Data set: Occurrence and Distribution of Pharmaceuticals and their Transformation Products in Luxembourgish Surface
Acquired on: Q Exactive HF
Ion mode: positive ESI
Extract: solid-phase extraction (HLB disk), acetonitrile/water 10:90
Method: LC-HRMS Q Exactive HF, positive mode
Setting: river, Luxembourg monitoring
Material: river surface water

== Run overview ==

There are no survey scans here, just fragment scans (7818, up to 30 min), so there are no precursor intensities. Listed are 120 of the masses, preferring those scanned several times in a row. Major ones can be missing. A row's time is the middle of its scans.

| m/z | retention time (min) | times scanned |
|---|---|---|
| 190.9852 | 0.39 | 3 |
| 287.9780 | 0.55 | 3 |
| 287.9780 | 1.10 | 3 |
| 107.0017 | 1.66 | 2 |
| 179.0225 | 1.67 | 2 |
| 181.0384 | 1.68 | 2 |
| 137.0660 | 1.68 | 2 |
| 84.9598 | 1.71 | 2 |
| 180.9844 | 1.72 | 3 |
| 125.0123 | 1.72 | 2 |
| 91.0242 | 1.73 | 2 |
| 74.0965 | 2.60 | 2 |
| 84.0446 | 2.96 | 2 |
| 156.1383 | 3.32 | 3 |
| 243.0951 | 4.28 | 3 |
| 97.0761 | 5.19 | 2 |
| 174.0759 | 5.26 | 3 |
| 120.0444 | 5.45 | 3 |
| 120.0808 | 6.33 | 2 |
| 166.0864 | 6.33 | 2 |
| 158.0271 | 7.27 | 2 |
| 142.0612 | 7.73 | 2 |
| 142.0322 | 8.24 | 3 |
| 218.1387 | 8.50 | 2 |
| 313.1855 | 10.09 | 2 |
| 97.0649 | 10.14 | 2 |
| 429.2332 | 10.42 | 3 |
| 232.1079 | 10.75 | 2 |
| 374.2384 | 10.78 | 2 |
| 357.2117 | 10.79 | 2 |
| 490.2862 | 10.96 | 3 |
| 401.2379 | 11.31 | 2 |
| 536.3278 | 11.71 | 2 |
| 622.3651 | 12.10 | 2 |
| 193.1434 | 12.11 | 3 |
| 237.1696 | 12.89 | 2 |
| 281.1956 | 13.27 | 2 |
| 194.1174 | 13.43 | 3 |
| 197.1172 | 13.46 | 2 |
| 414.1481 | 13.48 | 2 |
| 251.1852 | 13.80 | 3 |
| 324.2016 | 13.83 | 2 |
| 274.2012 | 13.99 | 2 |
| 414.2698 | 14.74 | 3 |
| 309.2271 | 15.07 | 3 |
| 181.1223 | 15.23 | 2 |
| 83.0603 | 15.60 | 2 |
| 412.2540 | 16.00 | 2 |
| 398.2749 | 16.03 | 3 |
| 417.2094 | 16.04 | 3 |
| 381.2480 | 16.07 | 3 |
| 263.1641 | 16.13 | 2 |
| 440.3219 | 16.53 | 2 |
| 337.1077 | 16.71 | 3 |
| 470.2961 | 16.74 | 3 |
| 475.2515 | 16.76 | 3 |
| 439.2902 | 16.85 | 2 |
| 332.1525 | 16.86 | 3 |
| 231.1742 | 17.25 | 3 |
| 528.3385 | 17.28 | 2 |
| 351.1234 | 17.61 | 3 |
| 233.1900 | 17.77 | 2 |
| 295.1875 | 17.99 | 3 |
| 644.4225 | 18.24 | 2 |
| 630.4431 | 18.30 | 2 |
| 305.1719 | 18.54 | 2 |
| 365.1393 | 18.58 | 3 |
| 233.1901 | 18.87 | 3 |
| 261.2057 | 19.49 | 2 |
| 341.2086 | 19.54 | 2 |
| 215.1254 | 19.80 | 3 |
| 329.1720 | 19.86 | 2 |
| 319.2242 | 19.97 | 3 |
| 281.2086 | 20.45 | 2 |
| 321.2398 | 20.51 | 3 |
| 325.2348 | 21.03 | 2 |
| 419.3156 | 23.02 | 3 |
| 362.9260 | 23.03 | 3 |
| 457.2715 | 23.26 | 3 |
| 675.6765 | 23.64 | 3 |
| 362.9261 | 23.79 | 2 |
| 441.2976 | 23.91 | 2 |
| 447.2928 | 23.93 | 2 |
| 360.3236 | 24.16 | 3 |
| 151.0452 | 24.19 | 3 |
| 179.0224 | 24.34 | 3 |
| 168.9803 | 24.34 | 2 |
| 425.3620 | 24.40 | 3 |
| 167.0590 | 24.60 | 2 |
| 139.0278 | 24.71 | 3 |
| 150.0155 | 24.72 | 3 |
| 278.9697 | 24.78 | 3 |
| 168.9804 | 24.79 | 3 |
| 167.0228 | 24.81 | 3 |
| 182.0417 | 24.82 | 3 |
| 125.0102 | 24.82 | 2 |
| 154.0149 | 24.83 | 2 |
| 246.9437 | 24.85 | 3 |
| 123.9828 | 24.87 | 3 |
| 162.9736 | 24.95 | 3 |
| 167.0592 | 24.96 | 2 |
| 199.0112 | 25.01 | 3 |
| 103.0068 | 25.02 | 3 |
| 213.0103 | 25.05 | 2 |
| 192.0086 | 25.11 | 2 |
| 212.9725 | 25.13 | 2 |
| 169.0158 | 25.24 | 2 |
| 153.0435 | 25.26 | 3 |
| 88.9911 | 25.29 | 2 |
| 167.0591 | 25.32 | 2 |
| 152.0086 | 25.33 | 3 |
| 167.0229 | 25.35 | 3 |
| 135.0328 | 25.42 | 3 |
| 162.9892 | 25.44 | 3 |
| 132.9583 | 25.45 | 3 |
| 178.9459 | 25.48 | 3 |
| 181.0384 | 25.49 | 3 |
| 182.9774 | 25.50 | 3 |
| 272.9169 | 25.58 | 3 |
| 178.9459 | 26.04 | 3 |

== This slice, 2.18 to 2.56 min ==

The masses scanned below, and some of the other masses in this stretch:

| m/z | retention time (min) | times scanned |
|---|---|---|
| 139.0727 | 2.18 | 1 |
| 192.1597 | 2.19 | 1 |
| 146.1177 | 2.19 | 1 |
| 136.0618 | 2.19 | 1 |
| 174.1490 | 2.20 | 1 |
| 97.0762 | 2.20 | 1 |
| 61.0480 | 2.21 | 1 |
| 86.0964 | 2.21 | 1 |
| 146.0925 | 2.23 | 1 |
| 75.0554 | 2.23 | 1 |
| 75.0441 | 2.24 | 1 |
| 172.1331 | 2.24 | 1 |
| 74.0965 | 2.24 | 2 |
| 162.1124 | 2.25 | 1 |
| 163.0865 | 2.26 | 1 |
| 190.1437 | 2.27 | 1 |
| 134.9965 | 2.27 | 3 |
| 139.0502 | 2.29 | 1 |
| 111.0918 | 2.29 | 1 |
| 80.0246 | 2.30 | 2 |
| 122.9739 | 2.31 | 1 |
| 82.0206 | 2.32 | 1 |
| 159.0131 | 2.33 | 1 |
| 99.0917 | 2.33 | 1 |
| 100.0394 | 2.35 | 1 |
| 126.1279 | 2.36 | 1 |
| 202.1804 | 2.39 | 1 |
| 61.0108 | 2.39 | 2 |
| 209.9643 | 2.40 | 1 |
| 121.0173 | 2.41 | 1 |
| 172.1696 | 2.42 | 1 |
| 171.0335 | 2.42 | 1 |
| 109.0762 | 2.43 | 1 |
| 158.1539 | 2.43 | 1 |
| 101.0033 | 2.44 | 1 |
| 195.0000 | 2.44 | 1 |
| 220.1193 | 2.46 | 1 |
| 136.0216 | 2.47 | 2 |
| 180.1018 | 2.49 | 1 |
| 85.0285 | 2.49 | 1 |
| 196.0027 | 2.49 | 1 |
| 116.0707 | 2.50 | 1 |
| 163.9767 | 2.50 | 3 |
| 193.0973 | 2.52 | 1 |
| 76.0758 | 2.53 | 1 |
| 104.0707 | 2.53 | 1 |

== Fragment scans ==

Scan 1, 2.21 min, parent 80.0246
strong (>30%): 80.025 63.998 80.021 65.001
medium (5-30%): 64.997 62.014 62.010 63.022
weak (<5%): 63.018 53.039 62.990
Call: Ion formula C2H7OS+; adduct and structure open. What was isolated is the M+1 isotope of that ion.

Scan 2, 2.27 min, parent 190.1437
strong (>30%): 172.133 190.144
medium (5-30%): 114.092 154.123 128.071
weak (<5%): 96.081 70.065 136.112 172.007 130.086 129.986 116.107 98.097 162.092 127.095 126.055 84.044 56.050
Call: C9H20NO3+; most likely C9H19NO3 as [M+H]+. No structure assigned. Estimated probability 0.96.
Assigned peaks:
70.065 = C4H8N+
96.081 = C6H10N+
114.092 = C6H12NO+ loss of C3H8O2
128.071 = C6H10NO2+
154.123 = C9H16NO+ loss of 2 H2O
172.133 = C9H18NO2+ loss of H2O
190.144 = precursor

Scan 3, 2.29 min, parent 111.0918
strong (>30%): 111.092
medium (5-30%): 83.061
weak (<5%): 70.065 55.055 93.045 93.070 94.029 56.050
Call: Ion formula C6H11N2+; adduct and structure open. Estimated probability 1.00. Likely class: Azoles.
Assigned peaks:
55.055 = C4H7+ loss of C2H4N2
70.065 = C4H8N+ loss of C2H3N
83.061 = C4H7N2+ loss of C2H4
111.092 = precursor

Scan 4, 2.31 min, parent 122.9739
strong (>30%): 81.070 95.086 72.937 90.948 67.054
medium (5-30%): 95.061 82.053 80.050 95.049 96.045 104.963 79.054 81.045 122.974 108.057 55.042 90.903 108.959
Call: Precursor loses H2O to 104.963, CH4O to 90.948.

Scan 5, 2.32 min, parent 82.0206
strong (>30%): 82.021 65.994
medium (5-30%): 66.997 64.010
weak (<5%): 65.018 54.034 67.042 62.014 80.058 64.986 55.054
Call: Precursor loses H2O to 64.010.

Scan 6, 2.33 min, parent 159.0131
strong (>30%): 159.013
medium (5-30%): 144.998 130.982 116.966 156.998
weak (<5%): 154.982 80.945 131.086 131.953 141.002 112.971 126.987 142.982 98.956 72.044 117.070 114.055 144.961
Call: Precursor loses C2H4 to 130.982, C3H6 to 116.966.

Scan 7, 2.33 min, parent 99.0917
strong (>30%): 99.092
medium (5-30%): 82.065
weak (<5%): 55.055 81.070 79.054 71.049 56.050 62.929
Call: Ion formula C5H11N2+; adduct and structure open. Estimated probability 1.00. Likely class: Organonitrogen compounds.
Assigned peaks:
55.055 = C4H7+ loss of CH4N2
82.065 = C5H8N+ loss of NH3
99.092 = precursor
Candidates for C5H10N2 [M+H]+, with the chance of each:
5-aminopentanenitrile, N#CCCCCN 0.44
none of these 0.56

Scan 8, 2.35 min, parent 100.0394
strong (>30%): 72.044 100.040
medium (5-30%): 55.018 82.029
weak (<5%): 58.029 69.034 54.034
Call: Ion formula C4H6NO2+; adduct and structure open. Estimated probability 1.00.
Assigned peaks:
55.018 = C3H3O+ loss of CH3NO
72.044 = C3H6NO+ loss of CO
82.029 = C4H4NO+ loss of H2O
100.040 = precursor

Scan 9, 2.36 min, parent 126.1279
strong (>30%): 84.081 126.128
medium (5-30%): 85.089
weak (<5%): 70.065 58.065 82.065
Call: Ion formula C8H16N+; adduct and structure open. Estimated probability 1.00. Likely class: Organonitrogen compounds.
Assigned peaks:
70.065 = C4H8N+ loss of C4H8
84.081 = C5H10N+ loss of C3H6
126.128 = precursor
Candidates for C8H16N [M]+, with the chance of each:
dimethyl-bis(prop-2-enyl)azanium, C=CC[N+](C)(C)CC=C 0.40
none of these 0.60

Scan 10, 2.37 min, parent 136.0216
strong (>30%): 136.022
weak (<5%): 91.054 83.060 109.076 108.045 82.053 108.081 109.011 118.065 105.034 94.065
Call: Tentative composition C7H6NS+.

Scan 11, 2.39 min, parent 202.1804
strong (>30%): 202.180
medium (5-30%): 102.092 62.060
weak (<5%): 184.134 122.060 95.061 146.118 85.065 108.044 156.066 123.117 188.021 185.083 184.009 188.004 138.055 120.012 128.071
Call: [M+H]+ of C11H23NO2; best candidate, uncertain: 4-Hydroxy-1-(2-hydroxyethyl)-2,2,6,6-tetramethylpiperidine, CC1(C)CC(O)CC(C)(C)N1CCO. The call may need more than this one scan. Estimated probability 0.52.
Assigned peaks:
62.060 = C2H8NO+
85.065 = C5H9O+
102.092 = C5H12NO+
123.117 = C9H15+
146.118 = C7H16NO2+ loss of C4H8
202.180 = precursor
Candidates for C11H23NO2 [M+H]+, with the chance of each:
4-Hydroxy-1-(2-hydroxyethyl)-2,2,6,6-tetramethylpiperidine, CC1(C)CC(O)CC(C)(C)N1CCO 0.52
1-(2-hydroxyethyl)-2,2,5,6-tetramethylpiperidin-4-ol, CC1C(O)CC(C)(C)N(CCO)C1C 0.03
1-(2-hydroxyethyl)-2,2,5,5-tetramethylpiperidin-4-ol, CC1(C)CN(CCO)C(C)(C)CC1O 0.03
none of these 0.42

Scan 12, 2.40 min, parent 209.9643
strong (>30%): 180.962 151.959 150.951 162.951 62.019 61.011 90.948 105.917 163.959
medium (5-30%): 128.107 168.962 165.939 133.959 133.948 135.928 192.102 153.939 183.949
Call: Likely inorganic or metal-containing ion. Estimated probability 0.80.

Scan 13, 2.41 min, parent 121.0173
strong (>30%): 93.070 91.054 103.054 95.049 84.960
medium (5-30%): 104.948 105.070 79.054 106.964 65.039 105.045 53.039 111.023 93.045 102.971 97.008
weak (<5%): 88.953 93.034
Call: Unknown.

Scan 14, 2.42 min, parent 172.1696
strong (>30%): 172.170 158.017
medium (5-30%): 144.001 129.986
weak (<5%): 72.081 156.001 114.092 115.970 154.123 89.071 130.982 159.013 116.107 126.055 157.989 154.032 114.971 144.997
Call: Tentative composition C10H22NO+.

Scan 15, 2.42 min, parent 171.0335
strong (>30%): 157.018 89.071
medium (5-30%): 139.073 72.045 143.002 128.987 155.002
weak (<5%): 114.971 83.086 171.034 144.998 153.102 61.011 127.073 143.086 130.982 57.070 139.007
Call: Reads as calcium adduct ion (CaC7H10NNa+). Estimated probability 0.72.

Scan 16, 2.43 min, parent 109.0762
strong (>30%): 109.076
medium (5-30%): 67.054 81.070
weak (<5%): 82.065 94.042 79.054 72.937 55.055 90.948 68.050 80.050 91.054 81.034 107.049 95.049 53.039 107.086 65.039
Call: Ion formula C6H9N2+; adduct and structure open. Estimated probability 1.00. Likely class: Diazines.
Assigned peaks:
53.039 = C4H5+ loss of C2H4N2
55.055 = C4H7+ loss of C2H2N2
65.039 = C5H5+ loss of CH4N2
67.054 = C5H7+ loss of CH2N2
68.050 = C4H6N+ loss of C2H3N
80.050 = C5H6N+ loss of CH3N
82.065 = C5H8N+ loss of HCN
109.076 = precursor

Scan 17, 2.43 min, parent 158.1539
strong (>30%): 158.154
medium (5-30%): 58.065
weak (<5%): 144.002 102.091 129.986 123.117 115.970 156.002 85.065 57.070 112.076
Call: [M+H]+ of C9H19NO; best candidate, uncertain: 2,2,6,6-Tetramethyl-4-piperidinol, CC1(C)CC(O)CC(C)(C)N1. Estimated probability 0.64.
Assigned peaks:
57.070 = C4H9+
58.065 = C3H8N+
85.065 = C5H9O+ loss of C4H11N
102.091 = C5H12NO+ loss of C4H8
123.117 = C9H15+ loss of H2O + NH3
158.154 = precursor
Candidates for C9H19NO [M+H]+, with the chance of each:
2,2,6,6-Tetramethyl-4-piperidinol, CC1(C)CC(O)CC(C)(C)N1 0.64
6-ethyl-2,2-dimethylpiperidin-4-ol, CCC1CC(O)CC(C)(C)N1 0.05
none of these 0.31

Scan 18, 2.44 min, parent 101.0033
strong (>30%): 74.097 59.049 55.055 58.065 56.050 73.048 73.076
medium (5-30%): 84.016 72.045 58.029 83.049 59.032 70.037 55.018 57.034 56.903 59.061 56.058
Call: Ion formula C2H6NaOS+; adduct and structure open. This ion alone may not settle the call.

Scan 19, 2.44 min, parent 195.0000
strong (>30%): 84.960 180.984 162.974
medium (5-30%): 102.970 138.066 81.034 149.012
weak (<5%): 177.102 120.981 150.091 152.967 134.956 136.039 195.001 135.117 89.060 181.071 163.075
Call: Likely inorganic or metal-containing ion. Estimated probability 0.80.

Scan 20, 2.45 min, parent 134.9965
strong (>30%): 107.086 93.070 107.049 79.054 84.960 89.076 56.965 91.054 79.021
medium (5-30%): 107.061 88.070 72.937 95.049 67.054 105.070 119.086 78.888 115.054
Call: Unknown.

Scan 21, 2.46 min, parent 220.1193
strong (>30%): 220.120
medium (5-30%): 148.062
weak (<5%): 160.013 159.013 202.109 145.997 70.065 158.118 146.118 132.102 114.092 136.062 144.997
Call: [M+H]+ of C10H13N5O; best candidate, uncertain: Zeatin, CC(=CCNc1nc[nH]c2ncnc1-2)CO. Estimated probability 0.53.
Assigned peaks:
70.065 = C4H8N+
114.092 = C6H12NO+
136.062 = C5H6N5+ loss of C5H8O
148.062 = C6H6N5+ loss of C4H8O
202.109 = C10H12N5+ loss of H2O
220.120 = precursor
Candidates for C10H13N5O [M+H]+, with the chance of each:
Zeatin, CC(=CCNc1nc[nH]c2ncnc1-2)CO 0.53
3-ethyl-1-(7H-purin-6-yl)azetidin-3-ol, CCC1(O)CN(c2ncnc3nc[nH]c23)C1 0.08
none of these 0.39

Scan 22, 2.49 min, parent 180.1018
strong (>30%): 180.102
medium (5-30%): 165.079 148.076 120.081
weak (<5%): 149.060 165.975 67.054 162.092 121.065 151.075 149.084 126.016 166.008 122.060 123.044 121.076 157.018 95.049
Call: Best structure, with high confidence: Metanephrine, CNCC(O)c1ccc(O)c(OC)c1 (C10H15NO3, [M+H-H2O]+). Estimated probability 0.91. Likely class: Phenols.
Assigned peaks:
67.054 = C5H7+
95.049 = C6H7O+ loss of C4H7NO
120.081 = C8H10N+ loss of C2H4O2
121.065 = C8H9O+ loss of C2H5NO
122.060 = C7H8NO+ loss of C3H6O
123.044 = C7H7O2+ (*c1ccc(O)c(OC)c1)
148.076 = C9H10NO+ loss of CH4O
149.060 = C9H9O2+ loss of CH5N
149.084 = C9H11NO+•
151.075 = C9H11O2+ loss of CH3N
162.092 = C10H12NO+ loss of H2O
165.079 = C9H11NO2+•
180.102 = precursor
Candidates for C10H15NO3 [M+H-H2O]+, with the chance of each:
Metanephrine, CNCC(O)c1ccc(O)c(OC)c1 0.91
none of these 0.09

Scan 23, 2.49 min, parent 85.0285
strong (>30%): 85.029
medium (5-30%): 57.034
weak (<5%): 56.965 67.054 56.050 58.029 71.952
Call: Ion formula C4H5O2+; adduct and structure open. Estimated probability 0.99.
Assigned peaks:
57.034 = C3H5O+ loss of CO
85.029 = precursor

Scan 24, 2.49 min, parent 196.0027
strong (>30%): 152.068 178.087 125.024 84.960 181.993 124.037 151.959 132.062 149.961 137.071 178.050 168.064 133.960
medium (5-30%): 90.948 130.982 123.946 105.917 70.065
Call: Likely inorganic or metal-containing ion. A better scan would help confirm this. Estimated probability 0.78.

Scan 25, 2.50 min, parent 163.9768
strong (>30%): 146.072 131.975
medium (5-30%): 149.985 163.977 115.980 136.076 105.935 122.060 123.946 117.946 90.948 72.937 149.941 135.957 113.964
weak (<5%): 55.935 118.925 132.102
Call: Likely inorganic or metal-containing ion. Estimated probability 0.80.

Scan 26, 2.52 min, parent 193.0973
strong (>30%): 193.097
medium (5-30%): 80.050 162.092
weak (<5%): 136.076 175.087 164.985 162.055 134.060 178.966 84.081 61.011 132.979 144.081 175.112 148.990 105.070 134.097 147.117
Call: Ion formula C10H13N2O2+; adduct and structure open. Estimated probability 1.00. Likely class: Pyridines and derivatives.
Assigned peaks:
80.050 = C5H6N+
84.081 = C5H10N+
105.070 = C8H9+ loss of C2H4N2O2
134.060 = C8H8NO+ loss of C2H5NO
134.097 = C9H12N+ loss of CHNO2
136.076 = C8H10NO+ loss of C2H3NO
162.055 = C9H8NO2+ loss of CH5N
175.087 = C10H11N2O+ loss of H2O
193.097 = precursor

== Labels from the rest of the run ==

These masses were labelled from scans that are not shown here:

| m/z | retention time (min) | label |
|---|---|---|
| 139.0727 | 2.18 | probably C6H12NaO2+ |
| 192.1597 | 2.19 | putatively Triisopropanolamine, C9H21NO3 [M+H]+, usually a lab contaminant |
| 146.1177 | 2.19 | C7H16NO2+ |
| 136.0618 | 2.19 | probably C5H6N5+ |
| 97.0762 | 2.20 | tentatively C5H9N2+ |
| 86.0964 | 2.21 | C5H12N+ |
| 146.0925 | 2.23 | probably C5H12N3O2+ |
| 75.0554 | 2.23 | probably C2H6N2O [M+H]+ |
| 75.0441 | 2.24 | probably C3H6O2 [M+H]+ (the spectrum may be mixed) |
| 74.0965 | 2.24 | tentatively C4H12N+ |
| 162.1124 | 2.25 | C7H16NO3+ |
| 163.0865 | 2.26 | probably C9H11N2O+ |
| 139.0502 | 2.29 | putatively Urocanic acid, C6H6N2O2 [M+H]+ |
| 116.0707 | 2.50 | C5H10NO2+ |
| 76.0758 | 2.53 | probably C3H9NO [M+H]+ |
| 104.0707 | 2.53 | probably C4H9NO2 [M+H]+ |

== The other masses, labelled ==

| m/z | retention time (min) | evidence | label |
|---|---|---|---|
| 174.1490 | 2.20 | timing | probably [M+H-H2O]+ of the molecule that gives 192.1597 (putatively Triisopropanolamine), usually a lab contaminant |
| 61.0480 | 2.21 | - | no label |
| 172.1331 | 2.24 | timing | probably [M+H-H2O]+ of the molecule that gives 190.1437 (C9H19NO3) |
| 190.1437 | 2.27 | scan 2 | probably C9H19NO3 [M+H]+ |
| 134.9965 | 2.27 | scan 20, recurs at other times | no label (perhaps background, or a peak's tail) |
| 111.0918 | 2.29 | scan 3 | C6H11N2+ |
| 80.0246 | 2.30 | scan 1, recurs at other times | perhaps an isotope peak of C2H7OS+ (perhaps background, or a peak's tail) |
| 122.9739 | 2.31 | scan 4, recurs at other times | no label (perhaps background, or a peak's tail) |
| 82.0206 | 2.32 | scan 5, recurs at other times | no label (perhaps background, or a peak's tail) |
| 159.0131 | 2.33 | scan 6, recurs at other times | no label (perhaps background, or a peak's tail) |
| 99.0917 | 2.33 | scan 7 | C5H11N2+ |
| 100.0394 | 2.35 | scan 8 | C4H6NO2+ |
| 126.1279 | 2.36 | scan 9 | C8H16N+ |
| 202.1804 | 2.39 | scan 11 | tentatively 4-Hydroxy-1-(2-hydroxyethyl)-2,2,6,6-tetramethylpiperidine, C11H23NO2 [M+H]+, usually a lab contaminant |
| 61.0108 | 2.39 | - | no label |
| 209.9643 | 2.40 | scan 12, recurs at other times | probably an inorganic or metal-containing ion (perhaps background, or a peak's tail) |
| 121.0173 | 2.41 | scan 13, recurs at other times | no label (perhaps background, or a peak's tail) |
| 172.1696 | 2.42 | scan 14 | tentatively C10H22NO+ |
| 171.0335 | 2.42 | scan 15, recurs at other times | probably a calcium adduct ion (perhaps background, or a peak's tail) |
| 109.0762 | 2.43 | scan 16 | C6H9N2+ |
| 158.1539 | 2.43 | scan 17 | tentatively 2,2,6,6-Tetramethyl-4-piperidinol, C9H19NO [M+H]+, usually a lab contaminant |
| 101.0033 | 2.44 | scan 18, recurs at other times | probably C2H6NaOS+ (perhaps background, or a peak's tail) |
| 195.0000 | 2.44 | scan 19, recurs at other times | probably an inorganic or metal-containing ion (perhaps background, or a peak's tail) |
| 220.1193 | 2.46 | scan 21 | tentatively Zeatin, C10H13N5O [M+H]+ |
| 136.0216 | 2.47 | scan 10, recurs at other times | tentatively C7H6NS+ (perhaps background, or a peak's tail) |
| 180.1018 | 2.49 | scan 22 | Metanephrine, C10H15NO3 [M+H-H2O]+ |
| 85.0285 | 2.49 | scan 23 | C4H5O2+ |
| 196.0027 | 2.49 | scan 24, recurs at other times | probably an inorganic or metal-containing ion (perhaps background, or a peak's tail) |
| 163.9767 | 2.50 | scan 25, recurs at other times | probably an inorganic or metal-containing ion (perhaps background, or a peak's tail) |
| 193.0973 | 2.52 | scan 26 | C10H13N2O2+ |

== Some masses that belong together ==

- At 2.19 min, 2 masses probably come from one molecule, putatively Triisopropanolamine (C9H21NO3), usually a lab contaminant: 192.1597 [M+H]+ and 174.1490 [M+H-H2O]+.
- At 2.27 min, 2 masses probably come from one molecule, C9H19NO3: 190.1437 [M+H]+ and 172.1331 [M+H-H2O]+.